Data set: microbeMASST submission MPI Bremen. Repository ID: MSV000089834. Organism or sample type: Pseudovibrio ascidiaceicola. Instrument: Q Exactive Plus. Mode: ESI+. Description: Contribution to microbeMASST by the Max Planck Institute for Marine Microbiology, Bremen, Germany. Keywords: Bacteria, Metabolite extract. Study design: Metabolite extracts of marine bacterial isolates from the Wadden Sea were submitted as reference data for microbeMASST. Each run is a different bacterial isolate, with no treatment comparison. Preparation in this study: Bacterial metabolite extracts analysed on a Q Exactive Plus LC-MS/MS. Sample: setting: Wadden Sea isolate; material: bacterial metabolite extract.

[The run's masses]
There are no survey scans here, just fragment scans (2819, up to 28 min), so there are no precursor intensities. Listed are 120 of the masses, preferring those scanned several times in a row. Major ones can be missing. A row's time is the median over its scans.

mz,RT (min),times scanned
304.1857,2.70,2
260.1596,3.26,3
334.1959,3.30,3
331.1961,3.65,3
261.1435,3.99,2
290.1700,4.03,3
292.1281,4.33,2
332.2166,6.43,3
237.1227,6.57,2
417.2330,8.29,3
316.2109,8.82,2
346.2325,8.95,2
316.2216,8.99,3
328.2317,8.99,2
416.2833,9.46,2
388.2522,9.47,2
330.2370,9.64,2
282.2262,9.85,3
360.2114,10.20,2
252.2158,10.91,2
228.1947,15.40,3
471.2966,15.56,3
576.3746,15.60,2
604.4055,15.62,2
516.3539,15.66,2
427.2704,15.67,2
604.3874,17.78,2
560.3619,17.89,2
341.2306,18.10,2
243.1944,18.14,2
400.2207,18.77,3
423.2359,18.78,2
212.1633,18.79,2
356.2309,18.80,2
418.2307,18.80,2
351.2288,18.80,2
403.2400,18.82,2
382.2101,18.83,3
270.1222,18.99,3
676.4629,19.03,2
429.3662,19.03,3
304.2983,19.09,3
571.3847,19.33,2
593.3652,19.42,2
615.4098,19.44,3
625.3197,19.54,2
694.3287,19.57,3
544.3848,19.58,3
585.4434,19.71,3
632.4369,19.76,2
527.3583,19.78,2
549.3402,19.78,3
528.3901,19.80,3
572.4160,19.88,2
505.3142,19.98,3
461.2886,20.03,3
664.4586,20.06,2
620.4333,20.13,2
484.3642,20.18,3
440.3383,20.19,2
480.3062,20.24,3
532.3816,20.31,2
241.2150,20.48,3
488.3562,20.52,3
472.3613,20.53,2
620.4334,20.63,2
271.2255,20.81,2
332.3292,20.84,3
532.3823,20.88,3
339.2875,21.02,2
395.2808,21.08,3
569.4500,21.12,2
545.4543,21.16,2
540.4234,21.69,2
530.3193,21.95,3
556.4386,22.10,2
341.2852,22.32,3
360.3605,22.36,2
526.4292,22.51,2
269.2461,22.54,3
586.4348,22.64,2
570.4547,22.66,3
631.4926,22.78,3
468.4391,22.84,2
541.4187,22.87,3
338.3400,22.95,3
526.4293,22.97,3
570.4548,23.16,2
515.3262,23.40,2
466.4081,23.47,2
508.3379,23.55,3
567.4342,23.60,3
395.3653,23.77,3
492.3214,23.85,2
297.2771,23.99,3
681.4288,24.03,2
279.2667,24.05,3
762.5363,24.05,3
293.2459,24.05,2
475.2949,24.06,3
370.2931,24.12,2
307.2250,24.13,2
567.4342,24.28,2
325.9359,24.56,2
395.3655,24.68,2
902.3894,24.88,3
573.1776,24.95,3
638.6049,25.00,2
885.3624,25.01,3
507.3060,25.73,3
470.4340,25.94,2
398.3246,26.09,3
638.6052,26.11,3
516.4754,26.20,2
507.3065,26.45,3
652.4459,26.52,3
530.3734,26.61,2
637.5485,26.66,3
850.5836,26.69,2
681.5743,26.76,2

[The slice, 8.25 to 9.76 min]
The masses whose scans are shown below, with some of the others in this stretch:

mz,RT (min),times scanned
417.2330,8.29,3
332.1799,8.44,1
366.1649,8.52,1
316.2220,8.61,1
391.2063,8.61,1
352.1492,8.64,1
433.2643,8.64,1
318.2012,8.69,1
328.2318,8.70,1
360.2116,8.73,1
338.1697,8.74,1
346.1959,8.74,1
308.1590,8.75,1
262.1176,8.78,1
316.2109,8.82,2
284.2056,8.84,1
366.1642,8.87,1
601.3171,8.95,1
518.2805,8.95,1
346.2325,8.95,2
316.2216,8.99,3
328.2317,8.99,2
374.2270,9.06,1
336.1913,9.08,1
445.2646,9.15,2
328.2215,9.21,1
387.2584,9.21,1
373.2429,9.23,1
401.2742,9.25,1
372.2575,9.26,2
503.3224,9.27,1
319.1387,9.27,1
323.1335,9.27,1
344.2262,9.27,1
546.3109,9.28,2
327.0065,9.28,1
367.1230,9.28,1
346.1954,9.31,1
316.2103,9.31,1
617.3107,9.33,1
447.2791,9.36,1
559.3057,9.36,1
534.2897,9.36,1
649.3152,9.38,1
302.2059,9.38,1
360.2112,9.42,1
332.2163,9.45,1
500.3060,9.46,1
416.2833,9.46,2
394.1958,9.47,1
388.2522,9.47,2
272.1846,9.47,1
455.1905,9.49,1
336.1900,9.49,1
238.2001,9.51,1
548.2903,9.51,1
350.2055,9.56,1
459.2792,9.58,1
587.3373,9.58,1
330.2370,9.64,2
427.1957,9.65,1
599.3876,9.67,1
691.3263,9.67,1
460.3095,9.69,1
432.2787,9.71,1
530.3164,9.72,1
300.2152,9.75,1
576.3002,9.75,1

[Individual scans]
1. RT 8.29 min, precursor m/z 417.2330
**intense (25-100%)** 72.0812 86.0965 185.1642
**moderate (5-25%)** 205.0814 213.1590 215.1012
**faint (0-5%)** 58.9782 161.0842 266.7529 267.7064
C18H33N4O7+; most likely C18H32N4O7 as [M+H]+. No structure assigned. Confidence 0.98. Class: Polypeptides.
Peak formulas, by exact mass:
- 72.0812 C4H10N+
- 86.0965 C5H12N+
- 185.1642 C10H21N2O+
- 205.0814 C7H13N2O5+
- 213.1590 C11H21N2O2+

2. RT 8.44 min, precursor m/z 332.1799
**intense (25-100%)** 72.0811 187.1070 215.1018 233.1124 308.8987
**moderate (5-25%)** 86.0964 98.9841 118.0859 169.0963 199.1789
Tentatively Val-Asp-Val, CC(C)C(N)C(=O)NC(CC(=O)O)C(=O)NC(C(=O)O)C(C)C or a related isomer (C14H25N3O6, [M+H]+). Confidence 0.59.
Peak formulas, by exact mass:
- 72.0811 C4H10N+
- 86.0964 C5H12N+
- 118.0859 C5H12NO2+
- 169.0963 C8H13N2O2+
- 187.1070 C8H15N2O3+
- 215.1018 C9H15N2O4+
- 233.1124 C9H17N2O5+ (loss of C5H9NO)

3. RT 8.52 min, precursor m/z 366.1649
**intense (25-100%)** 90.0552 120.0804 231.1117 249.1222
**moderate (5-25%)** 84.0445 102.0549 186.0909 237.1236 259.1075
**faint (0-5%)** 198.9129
Tentatively Glu-Phe-Ala, CC(NC(=O)C(Cc1ccccc1)NC(=O)C(N)CCC(=O)O)C(=O)O or a related isomer (C17H23N3O6, [M+H]+). Confidence 0.52. Class: Polypeptides.
Peak formulas, by exact mass:
- 84.0445 C4H6NO+
- 90.0552 C3H8NO2+
- 102.0549 C4H8NO2+
- 120.0804 C8H10N+
- 186.0909 C12H12NO+
- 231.1117 C13H15N2O2+
- 237.1236 C12H17N2O3+
- 249.1222 C13H17N2O3+
- 259.1075 C14H15N2O3+

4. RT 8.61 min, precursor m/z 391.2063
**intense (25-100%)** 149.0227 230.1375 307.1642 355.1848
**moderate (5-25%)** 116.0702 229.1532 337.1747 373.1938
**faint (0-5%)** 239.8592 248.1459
Tentative composition C17H31N2O8+. Confidence 0.68.
Peak formulas, by exact mass:
- 116.0702 C5H10NO2+
- 149.0227 C8H5O3+
- 229.1532 C11H21N2O3+
- 230.1375 C11H20NO4+
- 307.1642 C16H23N2O4+
- 337.1747 C17H25N2O5+ (loss of 3 H2O)
- 355.1848 C17H27N2O6+ (loss of 2 H2O)

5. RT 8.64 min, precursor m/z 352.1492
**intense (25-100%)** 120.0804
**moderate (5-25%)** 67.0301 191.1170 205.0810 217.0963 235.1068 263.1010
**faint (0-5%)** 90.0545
Likely Phe-Asp-Ala, CC(NC(=O)C(CC(=O)O)NC(=O)C(N)Cc1ccccc1)C(=O)O or a close isomer (C16H21N3O6, [M+H]+). Confidence 0.73.
Peak formulas, by exact mass:
- 120.0804 C8H10N+
- 191.1170 C11H15N2O+
- 205.0810 C7H13N2O5+
- 217.0963 C12H13N2O2+
- 235.1068 C12H15N2O3+
- 263.1010 C13H15N2O4+ (loss of C3H7NO2)

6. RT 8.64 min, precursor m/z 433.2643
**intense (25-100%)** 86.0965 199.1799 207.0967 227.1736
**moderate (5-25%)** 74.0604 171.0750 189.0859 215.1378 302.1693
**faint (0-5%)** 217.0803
C19H37N4O7+; most likely C19H36N4O7 as [M+H]+. No structure assigned. Confidence 0.97. Class: Polypeptides.
Peak formulas, by exact mass:
- 74.0604 C3H8NO+
- 86.0965 C5H12N+
- 189.0859 C7H13N2O4+
- 199.1799 C11H23N2O+
- 207.0967 C7H15N2O5+
- 215.1378 C10H19N2O3+
- 302.1693 C13H24N3O5+

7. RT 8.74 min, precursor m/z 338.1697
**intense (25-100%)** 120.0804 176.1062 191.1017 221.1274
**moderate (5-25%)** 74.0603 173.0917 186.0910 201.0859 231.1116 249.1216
Tentatively Phe-Thr-Ala, CC(NC(=O)C(NC(=O)C(N)Cc1ccccc1)C(C)O)C(=O)O or a related isomer (C16H23N3O5, [M+H]+). Confidence 0.64.
Peak formulas, by exact mass:
- 74.0603 C3H8NO+
- 120.0804 C8H10N+
- 173.0917 C7H13N2O3+
- 176.1062 C11H14NO+
- 186.0910 C12H12NO+
- 191.1017 C7H15N2O4+
- 201.0859 C8H13N2O4+
- 221.1274 C12H17N2O2+
- 231.1116 C13H15N2O2+

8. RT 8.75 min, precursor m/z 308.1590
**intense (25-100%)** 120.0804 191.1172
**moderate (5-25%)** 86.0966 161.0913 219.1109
C15H22N3O4+; most likely C15H21N3O4 as [M+H]+. No structure assigned. Confidence 0.99.
Peak formulas, by exact mass:
- 86.0966 C5H12N+
- 120.0804 C8H10N+
- 161.0913 C6H13N2O3+
- 191.1172 C11H15N2O+
Candidates for C15H21N3O4 [M+H]+, with the chance of each:
- 45% Phe-Ala-Ala, CC(NC(=O)C(C)NC(=O)C(N)Cc1ccccc1)C(=O)O
- 4% H-Ala-Phe-Ala-OH, CC(N)C(=O)NC(Cc1ccccc1)C(=O)NC(C)C(=O)O
- 51% not listed

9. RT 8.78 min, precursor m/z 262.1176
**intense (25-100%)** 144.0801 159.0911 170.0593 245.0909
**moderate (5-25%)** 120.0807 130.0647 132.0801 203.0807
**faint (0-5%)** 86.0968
Level 2: Trp-gly | C13H15N3O3 | [M+H]+ | NC(Cc1c[nH]c2ccccc12)C(=O)NCC(=O)O Regioisomers cannot be ruled out by MS2. Compound class: Organic acids and derivatives > Carboxylic acids and derivatives.
Peak formulas, by exact mass:
- 130.0647 C9H8N+ indolylmethyl (quinolinium)
- 132.0801 C9H10N+ from *Cc1c[nH]c2ccccc12
- 144.0801 C10H10N+
- 159.0911 C10H11N2+ tryptophan immonium
- 170.0593 C11H8NO+ (loss of C2H8N2O2)
- 203.0807 C11H11N2O2+ (loss of C2H5NO)
- 245.0909 C13H13N2O3+ (loss of NH3)

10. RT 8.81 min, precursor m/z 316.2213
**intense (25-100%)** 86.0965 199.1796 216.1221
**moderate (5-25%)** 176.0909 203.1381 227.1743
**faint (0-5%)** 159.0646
C15H30N3O4+; most likely C15H29N3O4 as [M+H]+. No structure assigned. Confidence 0.96. Class: Polypeptides.
Peak formulas, by exact mass:
- 86.0965 C5H12N+
- 176.0909 C7H14NO4+
- 199.1796 C11H23N2O+
- 203.1381 C9H19N2O3+
- 216.1221 C10H18NO4+
- 227.1743 C12H23N2O2+ (loss of C3H7NO2)
Candidates for C15H29N3O4 [M+H]+, with the chance of each:
- 8% Ile-Ile-Ala, CCC(C)C(N)C(=O)NC(C(=O)NC(C)C(=O)O)C(C)CC
- 6% Leu-Leu-Ala, CC(C)CC(N)C(=O)NC(CC(C)C)C(=O)NC(C)C(=O)O
- 6% Ile-Leu-Ala, CCC(C)C(N)C(=O)NC(CC(C)C)C(=O)NC(C)C(=O)O
- 5% Leu-Ile-Ala, CCC(C)C(NC(=O)C(N)CC(C)C)C(=O)NC(C)C(=O)O
- 75% not listed

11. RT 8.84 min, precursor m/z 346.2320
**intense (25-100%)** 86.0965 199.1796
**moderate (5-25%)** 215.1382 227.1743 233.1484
C16H32N3O5+; most likely C16H31N3O5 as [M+H]+. No structure assigned. Confidence 1.00. Class: Polypeptides.
Peak formulas, by exact mass:
- 86.0965 C5H12N+
- 199.1796 C11H23N2O+
- 215.1382 C10H19N2O3+
- 227.1743 C12H23N2O2+
- 233.1484 C10H21N2O4+

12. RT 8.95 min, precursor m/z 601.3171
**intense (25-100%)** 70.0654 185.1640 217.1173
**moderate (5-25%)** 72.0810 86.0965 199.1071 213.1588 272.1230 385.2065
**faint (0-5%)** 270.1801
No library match. Formula: undetermined. Small ions: 86.0965 C5H12N+, 72.0810 C4H10N+, 70.0654 C4H8N+.

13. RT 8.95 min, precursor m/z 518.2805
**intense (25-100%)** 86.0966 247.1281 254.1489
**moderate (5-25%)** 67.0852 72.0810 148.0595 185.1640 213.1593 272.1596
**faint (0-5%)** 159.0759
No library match. Formula: undetermined. Small ions: 86.0966 C5H12N+, 72.0810 C4H10N+.

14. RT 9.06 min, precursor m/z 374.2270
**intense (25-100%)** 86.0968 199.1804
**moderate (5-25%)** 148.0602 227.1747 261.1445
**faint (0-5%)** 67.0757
C17H32N3O6+; most likely C17H31N3O6 as [M+H]+. No structure assigned. Confidence 1.00.
Peak formulas, by exact mass:
- 86.0968 C5H12N+
- 148.0602 C5H10NO4+
- 199.1804 C11H23N2O+
- 227.1747 C12H23N2O2+
- 261.1445 C11H21N2O5+
Candidates for C17H31N3O6 [M+H]+, with the chance of each:
- 6% Ile-Ile-Glu, CCC(C)C(N)C(=O)NC(C(=O)NC(CCC(=O)O)C(=O)O)C(C)CC
- 6% Leu-Leu-Glu, CC(C)CC(N)C(=O)NC(CC(C)C)C(=O)NC(CCC(=O)O)C(=O)O
- 5% Ile-Leu-Glu, CCC(C)C(N)C(=O)NC(CC(C)C)C(=O)NC(CCC(=O)O)C(=O)O
- 83% not listed

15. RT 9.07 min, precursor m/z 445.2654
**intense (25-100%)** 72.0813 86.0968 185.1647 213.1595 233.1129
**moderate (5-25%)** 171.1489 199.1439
C20H37N4O7+; most likely C20H36N4O7 as [M+H]+. No structure assigned. Confidence 0.96.
Peak formulas, by exact mass:
- 72.0813 C4H10N+
- 86.0968 C5H12N+
- 171.1489 C9H19N2O+
- 185.1647 C10H21N2O+
- 199.1439 C10H19N2O2+
- 213.1595 C11H21N2O2+
- 233.1129 C9H17N2O5+
Candidates for C20H36N4O7 [M+H]+, with the chance of each:
- 7% CC(C)CC(N)C(=O)NC(C(=O)NC(C(=O)NC(CC(=O)O)C(=O)O)C(C)C)C(C)C (in silico)
- 3% CCC(C)C(N)C(=O)NC(C(=O)NC(C(=O)NC(CC(=O)O)C(=O)O)C(C)C)C(C)C (in silico)
- 90% not listed

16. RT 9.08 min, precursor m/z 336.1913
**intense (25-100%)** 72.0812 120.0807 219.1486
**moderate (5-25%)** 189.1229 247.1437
Tentatively Phe-Val-Ala, CC(NC(=O)C(NC(=O)C(N)Cc1ccccc1)C(C)C)C(=O)O or a related isomer (C17H25N3O4, [M+H]+). Confidence 0.51.
Peak formulas, by exact mass:
- 72.0812 C4H10N+
- 120.0807 C8H10N+
- 189.1229 C8H17N2O3+
- 219.1486 C13H19N2O+
- 247.1437 C14H19N2O2+ (loss of C3H7NO2)
Candidates for C17H25N3O4 [M+H]+, with the chance of each:
- 37% Phe-Val-Ala, CC(NC(=O)C(NC(=O)C(N)Cc1ccccc1)C(C)C)C(=O)O
- 9% Phe-Ala-Val, CC(NC(=O)C(N)Cc1ccccc1)C(=O)NC(C(=O)O)C(C)C
- 4% COC(=O)CNC(=O)C(NC(=O)C(N)Cc1ccccc1)C(C)C (in silico)
- 4% Val-Phe-Ala, CC(NC(=O)C(Cc1ccccc1)NC(=O)C(N)C(C)C)C(=O)O
- 46% not listed

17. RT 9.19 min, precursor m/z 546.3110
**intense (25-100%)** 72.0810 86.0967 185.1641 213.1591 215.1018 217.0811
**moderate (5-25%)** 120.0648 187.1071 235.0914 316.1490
C24H44N5O9+; most likely C24H43N5O9 as [M+H]+. No structure assigned. Confidence 0.99. Class: Carboxylic acids and derivatives.
Peak formulas, by exact mass:
- 72.0810 C4H10N+
- 86.0967 C5H12N+
- 120.0648 C4H10NO3+
- 185.1641 C10H21N2O+
- 187.1071 C8H15N2O3+
- 213.1591 C11H21N2O2+
- 215.1018 C9H15N2O4+
- 217.0811 C8H13N2O5+
- 235.0914 C8H15N2O6+
- 316.1490 C13H22N3O6+

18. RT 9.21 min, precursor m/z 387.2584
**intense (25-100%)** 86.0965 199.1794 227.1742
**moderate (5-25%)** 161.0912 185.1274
C18H35N4O5+; most likely C18H34N4O5 as [M+H]+. No structure assigned. Confidence 0.99. Class: Polypeptides.
Peak formulas, by exact mass:
- 86.0965 C5H12N+
- 161.0912 C6H13N2O3+
- 185.1274 C9H17N2O2+
- 199.1794 C11H23N2O+
- 227.1742 C12H23N2O2+
Candidates for C18H34N4O5 [M+H]+, with the chance of each:
- 4% CCC(C)C(NC(=O)C(N)CC(C)C)C(=O)NC(C)C(=O)NC(C)C(=O)O (in silico)
- 4% CCC(C)C(N)C(=O)NC(CC(C)C)C(=O)NC(C)C(=O)NC(C)C(=O)O (in silico)
- 4% CCC(C)C(N)C(=O)NC(C(=O)NC(C)C(=O)NC(C)C(=O)O)C(C)CC (in silico)
- 88% not listed

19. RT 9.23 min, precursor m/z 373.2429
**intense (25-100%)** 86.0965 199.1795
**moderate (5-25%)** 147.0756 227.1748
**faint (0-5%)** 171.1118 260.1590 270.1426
C17H33N4O5+; most likely C17H32N4O5 as [M+H]+. No structure assigned. Confidence 1.00. Class: Polypeptides.
Peak formulas, by exact mass:
- 86.0965 C5H12N+
- 147.0756 C5H11N2O3+
- 171.1118 C8H15N2O2+
- 199.1795 C11H23N2O+
- 227.1748 C12H23N2O2+
- 260.1590 C11H22N3O4+

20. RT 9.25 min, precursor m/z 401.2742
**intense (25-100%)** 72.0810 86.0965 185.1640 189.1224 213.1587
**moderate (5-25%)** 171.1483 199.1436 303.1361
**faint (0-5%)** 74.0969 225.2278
C19H37N4O5+; most likely C19H36N4O5 as [M+H]+. No structure assigned. Confidence 0.98. Class: Polypeptides.
Peak formulas, by exact mass:
- 72.0810 C4H10N+
- 86.0965 C5H12N+
- 171.1483 C9H19N2O+
- 185.1640 C10H21N2O+
- 189.1224 C8H17N2O3+
- 199.1436 C10H19N2O2+
- 213.1587 C11H21N2O2+

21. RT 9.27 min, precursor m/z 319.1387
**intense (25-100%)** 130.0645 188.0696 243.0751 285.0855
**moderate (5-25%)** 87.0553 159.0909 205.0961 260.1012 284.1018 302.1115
Likely Asn-Trp, NC(=O)CC(N)C(=O)NC(Cc1c[nH]c2ccccc12)C(=O)O or a close isomer (C15H18N4O4, [M+H]+). Confidence 0.72. Class: Carboxylic acids and derivatives.
Peak formulas, by exact mass:
- 87.0553 C3H7N2O+
- 130.0645 C9H8N+
- 159.0909 C10H11N2+
- 188.0696 C11H10NO2+
- 205.0961 C11H13N2O2+
- 243.0751 C13H11N2O3+ (loss of C2H8N2O)
- 284.1018 C15H14N3O3+ (loss of H2O + NH3)

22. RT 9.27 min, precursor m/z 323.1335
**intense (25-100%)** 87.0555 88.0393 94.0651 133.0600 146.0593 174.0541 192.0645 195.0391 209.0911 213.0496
C14H19N4O5+; most likely C14H18N4O5 as [M+H]+. No structure assigned. Confidence 1.00. Class: Carboxylic acids and derivatives.
Peak formulas, by exact mass:
- 87.0555 C3H7N2O+
- 88.0393 C3H6NO2+
- 94.0651 C6H8N+
- 133.0600 C4H9N2O3+
- 146.0593 C9H8NO+
- 174.0541 C10H8NO2+
- 192.0645 C10H10NO3+
- 195.0391 C8H7N2O4+
- 209.0911 C10H13N2O3+
- 213.0496 C8H9N2O5+
Candidates for C14H18N4O5 [M+H]+, with the chance of each:
- 19% NC(=O)CC(N)C(=O)NC(CC(=O)c1ccccc1N)C(=O)O (in silico)
- 3% NC(=O)CC(NC(=O)C(N)CC(=O)c1ccccc1N)C(=O)O (in silico)
- 78% not listed

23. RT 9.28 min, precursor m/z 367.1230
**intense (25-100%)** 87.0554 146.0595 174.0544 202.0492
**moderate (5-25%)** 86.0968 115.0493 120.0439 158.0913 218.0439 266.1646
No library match. Tentative formulas, best first: C15H19N4O7+, score 0.64. The first would be C15H18N4O7 as [M+H]+. Under C15H19N4O7+: peaks explained: 218.0439 C11H8NO4+, 202.0492 C11H8NO3+, 174.0544 C10H8NO2+, 158.0913 C6H12N3O2+, 146.0595 C9H8NO+, 120.0439 C7H6NO+, 115.0493 C4H7N2O2+, 87.0554 C3H7N2O+, 86.0968 C5H12N+.

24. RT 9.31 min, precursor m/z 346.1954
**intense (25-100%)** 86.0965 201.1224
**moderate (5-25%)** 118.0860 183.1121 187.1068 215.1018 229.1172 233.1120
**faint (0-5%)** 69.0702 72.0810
C15H28N3O6+; most likely C15H27N3O6 as [M+H]+. No structure assigned. Confidence 1.00.
Peak formulas, by exact mass:
- 86.0965 C5H12N+
- 118.0860 C5H12NO2+
- 183.1121 C9H15N2O2+
- 187.1068 C8H15N2O3+
- 201.1224 C9H17N2O3+
- 215.1018 C9H15N2O4+
- 229.1172 C10H17N2O4+
- 233.1120 C9H17N2O5+
Candidates for C15H27N3O6 [M+H]+, with the chance of each:
- 48% Ile-Asp-Val, CCC(C)C(N)C(=O)NC(CC(=O)O)C(=O)NC(C(=O)O)C(C)C
- 17% Leu-Asp-Val, CC(C)CC(N)C(=O)NC(CC(=O)O)C(=O)NC(C(=O)O)C(C)C
- 35% not listed

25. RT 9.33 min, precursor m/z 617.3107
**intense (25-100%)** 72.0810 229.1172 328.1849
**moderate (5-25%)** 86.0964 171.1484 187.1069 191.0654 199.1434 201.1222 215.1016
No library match. Formula: undetermined. Small ions: 86.0964 C5H12N+, 72.0810 C4H10N+.

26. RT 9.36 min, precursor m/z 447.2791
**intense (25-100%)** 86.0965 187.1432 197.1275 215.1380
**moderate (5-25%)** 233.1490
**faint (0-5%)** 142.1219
C20H39N4O7+; most likely C20H38N4O7 as [M+H]+. No structure assigned. Confidence 0.99.
Peak formulas, by exact mass:
- 86.0965 C5H12N+
- 187.1432 C9H19N2O2+
- 197.1275 C10H17N2O2+
- 215.1380 C10H19N2O3+
- 233.1490 C10H21N2O4+

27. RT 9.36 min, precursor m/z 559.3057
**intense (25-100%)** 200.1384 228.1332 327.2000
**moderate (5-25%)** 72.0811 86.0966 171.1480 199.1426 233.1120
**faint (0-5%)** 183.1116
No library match. Formula: undetermined. Small ions: 86.0966 C5H12N+, 72.0811 C4H10N+.

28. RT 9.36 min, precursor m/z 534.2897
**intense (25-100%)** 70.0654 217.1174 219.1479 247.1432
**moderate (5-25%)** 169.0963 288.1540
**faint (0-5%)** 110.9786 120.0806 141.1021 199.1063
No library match. Formula: undetermined. Small ions: 70.0654 C4H8N+.

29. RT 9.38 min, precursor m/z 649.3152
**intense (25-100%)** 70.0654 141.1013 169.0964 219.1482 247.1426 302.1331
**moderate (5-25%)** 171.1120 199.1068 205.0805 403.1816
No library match. Formula: undetermined. Small ions: 70.0654 C4H8N+.

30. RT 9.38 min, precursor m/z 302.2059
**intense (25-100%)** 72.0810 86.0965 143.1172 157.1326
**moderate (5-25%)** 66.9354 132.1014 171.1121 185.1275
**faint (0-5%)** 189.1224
C14H28N3O4+; most likely C14H27N3O4 as [M+H]+. No structure assigned. Confidence 0.98.
Peak formulas, by exact mass:
- 72.0810 C4H10N+
- 86.0965 C5H12N+
- 132.1014 C6H14NO2+
- 143.1172 C7H15N2O+
- 157.1326 C8H17N2O+
- 171.1121 C8H15N2O2+
- 185.1275 C9H17N2O2+
- 189.1224 C8H17N2O3+
Candidates for C14H27N3O4 [M+H]+, with the chance of each:
- 18% Ala-Val-Ile, CCC(C)C(NC(=O)C(NC(=O)C(C)N)C(C)C)C(=O)O
- 12% Ala-Val-Leu, CC(C)CC(NC(=O)C(NC(=O)C(C)N)C(C)C)C(=O)O
- 70% not listed

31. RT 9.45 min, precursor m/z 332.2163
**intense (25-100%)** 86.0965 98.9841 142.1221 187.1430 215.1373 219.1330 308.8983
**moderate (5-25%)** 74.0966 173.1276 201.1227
C15H30N3O5+; most likely C15H29N3O5 as [M+H]+. No structure assigned. Confidence 0.96.
Peak formulas, by exact mass:
- 74.0966 C4H12N+
- 86.0965 C5H12N+
- 142.1221 C8H16NO+
- 173.1276 C8H17N2O2+
- 187.1430 C9H19N2O2+
- 201.1227 C9H17N2O3+
- 219.1330 C9H19N2O4+
Candidates for C15H29N3O5 [M+H]+, with the chance of each:
- 28% Ile-Thr-Val, CCC(C)C(N)C(=O)NC(C(=O)NC(C(=O)O)C(C)C)C(C)O
- 18% Leu-Thr-Val, CC(C)CC(N)C(=O)NC(C(=O)NC(C(=O)O)C(C)C)C(C)O
- 54% not listed

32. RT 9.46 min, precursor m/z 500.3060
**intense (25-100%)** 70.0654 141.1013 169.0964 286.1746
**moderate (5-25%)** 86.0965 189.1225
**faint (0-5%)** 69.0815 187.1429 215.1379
Tentative composition C23H42N5O7+. Confidence 0.60.
Peak formulas, by exact mass:
- 70.0654 C4H8N+
- 86.0965 C5H12N+
- 141.1013 C7H13N2O+
- 169.0964 C8H13N2O2+
- 187.1429 C9H19N2O2+
- 189.1225 C8H17N2O3+
- 286.1746 C13H24N3O4+
Candidates for C23H41N5O7 [M+H]+, with the chance of each:
- 7% CCC(C)C(NC(=O)C(NC(=O)C(C)NC(=O)C1CCCN1)C(C)O)C(=O)NC(C(=O)O)C(C)C (in silico)
- 5% CC(C)C(NC(=O)C(N)C(C)O)C(=O)N1CCCC1C(=O)N(C)CC(=O)N(C)C(C(=O)O)C(C)C
- 88% not listed

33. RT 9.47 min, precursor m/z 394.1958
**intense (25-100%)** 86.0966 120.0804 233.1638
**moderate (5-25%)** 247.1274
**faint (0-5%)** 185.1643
Tentatively Ile-Phe-Asp, CCC(C)C(N)C(=O)NC(Cc1ccccc1)C(=O)NC(CC(=O)O)C(=O)O or a related isomer (C19H27N3O6, [M+H]+). Confidence 0.50. Class: Carboxylic acids and derivatives.
Peak formulas, by exact mass:
- 86.0966 C5H12N+
- 120.0804 C8H10N+
- 185.1643 C10H21N2O+
- 233.1638 C14H21N2O+
- 247.1274 C10H19N2O5+

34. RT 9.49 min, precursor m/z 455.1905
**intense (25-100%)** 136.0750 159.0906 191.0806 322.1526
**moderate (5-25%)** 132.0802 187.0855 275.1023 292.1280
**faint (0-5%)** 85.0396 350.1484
Tentative composition C23H27N4O6+. Confidence 0.89.
Peak formulas, by exact mass:
- 85.0396 C3H5N2O+
- 132.0802 C9H10N+
- 136.0750 C8H10NO+
- 159.0906 C10H11N2+
- 187.0855 C11H11N2O+
- 191.0806 C10H11N2O2+
- 275.1023 C14H15N2O4+
- 292.1280 C14H18N3O4+
- 322.1526 C16H22N2O5+•
- 350.1484 C20H20N3O3+
Candidates for C23H26N4O6 [M+H]+, with the chance of each:
- 34% NC(Cc1ccc(O)cc1)C(=O)NC(Cc1c[nH]c2ccccc12)C(=O)NC(CO)C(=O)O
- 14% NC(Cc1c[nH]c2ccccc12)C(=O)NC(Cc1ccc(O)cc1)C(=O)NC(CO)C(=O)O
- 3% NC(CO)C(=O)NC(Cc1ccc(O)cc1)C(=O)NC(Cc1c[nH]c2ccccc12)C(=O)O
- 49% not listed

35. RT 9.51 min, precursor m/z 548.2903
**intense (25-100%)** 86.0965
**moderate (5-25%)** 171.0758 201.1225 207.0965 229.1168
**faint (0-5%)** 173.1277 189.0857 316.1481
Tentative composition C23H42N5O10+. Confidence 0.51.
Peak formulas, by exact mass:
- 86.0965 C5H12N+
- 171.0758 C7H11N2O3+
- 201.1225 C9H17N2O3+
- 207.0965 C7H15N2O5+
- 229.1168 C8H15N5O3+•
Candidates for C23H41N5O10 [M+H]+, with the chance of each:
- 16% CCC(C)C(N)C(=O)NC(CC(=O)O)C(=O)NC(CC(C)C)C(=O)NC(C(=O)NC(CO)C(=O)O)C(C)O
- 84% not listed

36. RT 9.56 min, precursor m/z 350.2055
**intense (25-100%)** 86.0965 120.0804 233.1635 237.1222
C18H28N3O4+; most likely C18H27N3O4 as [M+H]+. No structure assigned. Confidence 0.87.
Peak formulas, by exact mass:
- 86.0965 C5H12N+
- 120.0804 C8H10N+
- 233.1635 C14H21N2O+
- 237.1222 C12H17N2O3+
Candidates for C18H27N3O4 [M+H]+, with the chance of each:
- 13% Ile-Phe-Ala, CCC(C)C(N)C(=O)NC(Cc1ccccc1)C(=O)NC(C)C(=O)O
- 10% Leu-Phe-Ala, CC(C)CC(N)C(=O)NC(Cc1ccccc1)C(=O)NC(C)C(=O)O
- 7% CCC(C)C(N)C(=O)NC(Cc1ccccc1)C(=O)NCC(=O)OC (in silico)
- 5% Phe-Leu-Ala, CC(C)CC(NC(=O)C(N)Cc1ccccc1)C(=O)NC(C)C(=O)O
- 65% not listed

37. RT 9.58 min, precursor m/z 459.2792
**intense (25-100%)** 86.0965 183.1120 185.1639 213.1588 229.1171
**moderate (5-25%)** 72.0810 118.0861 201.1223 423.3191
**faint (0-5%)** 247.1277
C21H39N4O7+; most likely C21H38N4O7 as [M+H]+. No structure assigned. Confidence 0.89.
Peak formulas, by exact mass:
- 72.0810 C4H10N+
- 86.0965 C5H12N+
- 118.0861 C5H12NO2+
- 183.1120 C9H15N2O2+
- 185.1639 C10H21N2O+
- 201.1223 C9H17N2O3+
- 213.1588 C11H21N2O2+
- 229.1171 C10H17N2O4+

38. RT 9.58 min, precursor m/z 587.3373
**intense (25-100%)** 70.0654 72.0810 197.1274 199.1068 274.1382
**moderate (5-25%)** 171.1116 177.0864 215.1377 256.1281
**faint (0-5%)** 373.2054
C26H47N6O9+; most likely C26H46N6O9 as [M+H]+. No structure assigned. Confidence 0.95. Class: Polypeptides.
Peak formulas, by exact mass:
- 70.0654 C4H8N+
- 72.0810 C4H10N+
- 171.1116 C8H15N2O2+
- 177.0864 C6H13N2O4+
- 197.1274 C10H17N2O2+
- 199.1068 C9H15N2O3+
- 215.1377 C10H19N2O3+
- 256.1281 C11H18N3O4+
- 274.1382 C11H20N3O5+

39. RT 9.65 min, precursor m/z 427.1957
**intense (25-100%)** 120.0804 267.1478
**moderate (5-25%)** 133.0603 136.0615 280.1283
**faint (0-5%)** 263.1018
Tentatively Phe-Phe-Asn, NC(=O)CC(NC(=O)C(Cc1ccccc1)NC(=O)C(N)Cc1ccccc1)C(=O)O or a related isomer (C22H26N4O5, [M+H]+). Confidence 0.57. Class: Polypeptides.
Peak formulas, by exact mass:
- 120.0804 C8H10N+
- 133.0603 C4H9N2O3+
- 263.1018 C13H15N2O4+
- 267.1478 C17H19N2O+
- 280.1283 C13H18N3O4+

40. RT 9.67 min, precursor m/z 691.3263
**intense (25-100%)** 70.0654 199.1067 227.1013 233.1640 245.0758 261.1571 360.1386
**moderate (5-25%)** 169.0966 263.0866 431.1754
Tentative composition C32H47N6O11+. Confidence 0.61.
Peak formulas, by exact mass:
- 70.0654 C4H8N+
- 169.0966 C8H13N2O2+
- 199.1067 C9H15N2O3+
- 227.1013 C10H15N2O4+
- 233.1640 C14H21N2O+
- 245.0758 C9H13N2O6+
- 263.0866 C9H15N2O7+
- 431.1754 C17H27N4O9+
Candidates for C32H46N6O11 [M+H]+, with the chance of each:
- 13% CCC(C)C(NC(=O)C(N)Cc1ccccc1)C(=O)N1CCCC1C(=O)NC(CCC(=O)O)C(=O)NC(C)C(=O)NC(CC(=O)O)C(=O)O (in silico)
- 87% not listed

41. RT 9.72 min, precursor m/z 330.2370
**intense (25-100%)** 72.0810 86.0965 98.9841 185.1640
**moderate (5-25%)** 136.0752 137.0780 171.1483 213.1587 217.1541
Tentatively Ile-Val-Val, CCC(C)C(N)C(=O)NC(C(=O)NC(C(=O)O)C(C)C)C(C)C or a related isomer (C16H31N3O4, [M+H]+). Confidence 0.66. Class: Polypeptides.
Peak formulas, by exact mass:
- 72.0810 C4H10N+
- 86.0965 C5H12N+
- 136.0752 C8H10NO+
- 171.1483 C9H19N2O+
- 185.1640 C10H21N2O+
- 213.1587 C11H21N2O2+
- 217.1541 C10H21N2O3+

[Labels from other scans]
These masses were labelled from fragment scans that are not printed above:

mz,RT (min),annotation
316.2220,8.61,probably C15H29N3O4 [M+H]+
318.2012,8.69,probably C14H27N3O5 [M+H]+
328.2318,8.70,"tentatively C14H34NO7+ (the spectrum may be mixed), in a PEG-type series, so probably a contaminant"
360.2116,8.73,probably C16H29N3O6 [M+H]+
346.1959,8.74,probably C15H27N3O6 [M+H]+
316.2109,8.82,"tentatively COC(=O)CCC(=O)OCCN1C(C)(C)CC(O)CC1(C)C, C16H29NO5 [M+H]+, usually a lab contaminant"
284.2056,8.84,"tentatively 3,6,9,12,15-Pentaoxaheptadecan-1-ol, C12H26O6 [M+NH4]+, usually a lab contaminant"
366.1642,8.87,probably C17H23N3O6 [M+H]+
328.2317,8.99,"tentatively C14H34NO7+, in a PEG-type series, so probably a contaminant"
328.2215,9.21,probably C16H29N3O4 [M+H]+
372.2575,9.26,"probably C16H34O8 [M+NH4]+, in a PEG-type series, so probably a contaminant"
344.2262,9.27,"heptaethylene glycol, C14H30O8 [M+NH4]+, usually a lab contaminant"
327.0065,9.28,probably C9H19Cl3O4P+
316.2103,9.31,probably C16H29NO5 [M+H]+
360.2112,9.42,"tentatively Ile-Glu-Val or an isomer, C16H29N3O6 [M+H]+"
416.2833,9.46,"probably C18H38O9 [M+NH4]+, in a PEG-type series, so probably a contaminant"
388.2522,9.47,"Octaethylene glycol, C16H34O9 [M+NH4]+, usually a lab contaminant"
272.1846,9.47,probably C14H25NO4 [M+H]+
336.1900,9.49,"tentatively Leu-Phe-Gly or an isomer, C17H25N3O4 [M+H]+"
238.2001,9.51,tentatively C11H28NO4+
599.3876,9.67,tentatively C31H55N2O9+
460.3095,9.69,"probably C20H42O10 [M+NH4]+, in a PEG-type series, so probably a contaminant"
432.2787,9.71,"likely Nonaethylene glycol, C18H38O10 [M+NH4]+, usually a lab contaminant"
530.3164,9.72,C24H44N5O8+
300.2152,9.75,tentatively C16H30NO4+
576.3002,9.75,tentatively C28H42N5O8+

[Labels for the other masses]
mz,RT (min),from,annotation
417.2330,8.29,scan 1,probably C18H32N4O7 [M+H]+
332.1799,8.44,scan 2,"tentatively Val-Asp-Val or an isomer, C14H25N3O6 [M+H]+"
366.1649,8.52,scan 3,"tentatively Glu-Phe-Ala or an isomer, C17H23N3O6 [M+H]+"
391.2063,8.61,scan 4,tentatively C17H31N2O8+
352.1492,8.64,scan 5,"likely Phe-Asp-Ala or an isomer, C16H21N3O6 [M+H]+"
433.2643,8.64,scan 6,probably C19H36N4O7 [M+H]+
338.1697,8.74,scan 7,"tentatively Phe-Thr-Ala or an isomer, C16H23N3O5 [M+H]+"
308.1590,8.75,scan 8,probably C15H21N3O4 [M+H]+
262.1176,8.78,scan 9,"putatively Trp-gly, C13H15N3O3 [M+H]+"
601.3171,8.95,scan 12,unknown
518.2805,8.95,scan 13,unknown
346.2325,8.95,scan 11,probably C16H31N3O5 [M+H]+
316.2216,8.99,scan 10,probably C15H29N3O4 [M+H]+
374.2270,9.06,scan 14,probably C17H31N3O6 [M+H]+
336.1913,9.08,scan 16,"tentatively Phe-Val-Ala or an isomer, C17H25N3O4 [M+H]+"
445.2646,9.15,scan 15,probably C20H36N4O7 [M+H]+
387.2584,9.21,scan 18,probably C18H34N4O5 [M+H]+
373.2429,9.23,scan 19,probably C17H32N4O5 [M+H]+
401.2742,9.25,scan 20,probably C19H36N4O5 [M+H]+
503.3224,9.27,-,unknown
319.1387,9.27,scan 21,"likely Asn-Trp or an isomer, C15H18N4O4 [M+H]+"
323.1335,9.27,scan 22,probably C14H18N4O5 [M+H]+
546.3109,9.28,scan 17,probably C24H43N5O9 [M+H]+
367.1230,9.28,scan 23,unknown
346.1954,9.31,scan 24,probably C15H27N3O6 [M+H]+
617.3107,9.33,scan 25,unknown
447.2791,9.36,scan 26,probably C20H38N4O7 [M+H]+
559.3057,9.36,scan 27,unknown
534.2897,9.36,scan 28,unknown
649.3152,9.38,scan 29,unknown
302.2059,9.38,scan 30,probably C14H27N3O4 [M+H]+
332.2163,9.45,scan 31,probably C15H29N3O5 [M+H]+
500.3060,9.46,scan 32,tentatively C23H42N5O7+
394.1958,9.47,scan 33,"tentatively Ile-Phe-Asp or an isomer, C19H27N3O6 [M+H]+"
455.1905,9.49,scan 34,tentatively C23H27N4O6+
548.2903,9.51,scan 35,tentatively C23H42N5O10+
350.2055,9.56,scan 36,probably C18H27N3O4 [M+H]+
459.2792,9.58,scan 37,probably C21H38N4O7 [M+H]+
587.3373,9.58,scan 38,probably C26H46N6O9 [M+H]+
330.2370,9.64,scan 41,"tentatively Ile-Val-Val or an isomer, C16H31N3O4 [M+H]+"
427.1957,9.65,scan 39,"tentatively Phe-Phe-Asn or an isomer, C22H26N4O5 [M+H]+"
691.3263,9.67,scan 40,tentatively C32H47N6O11+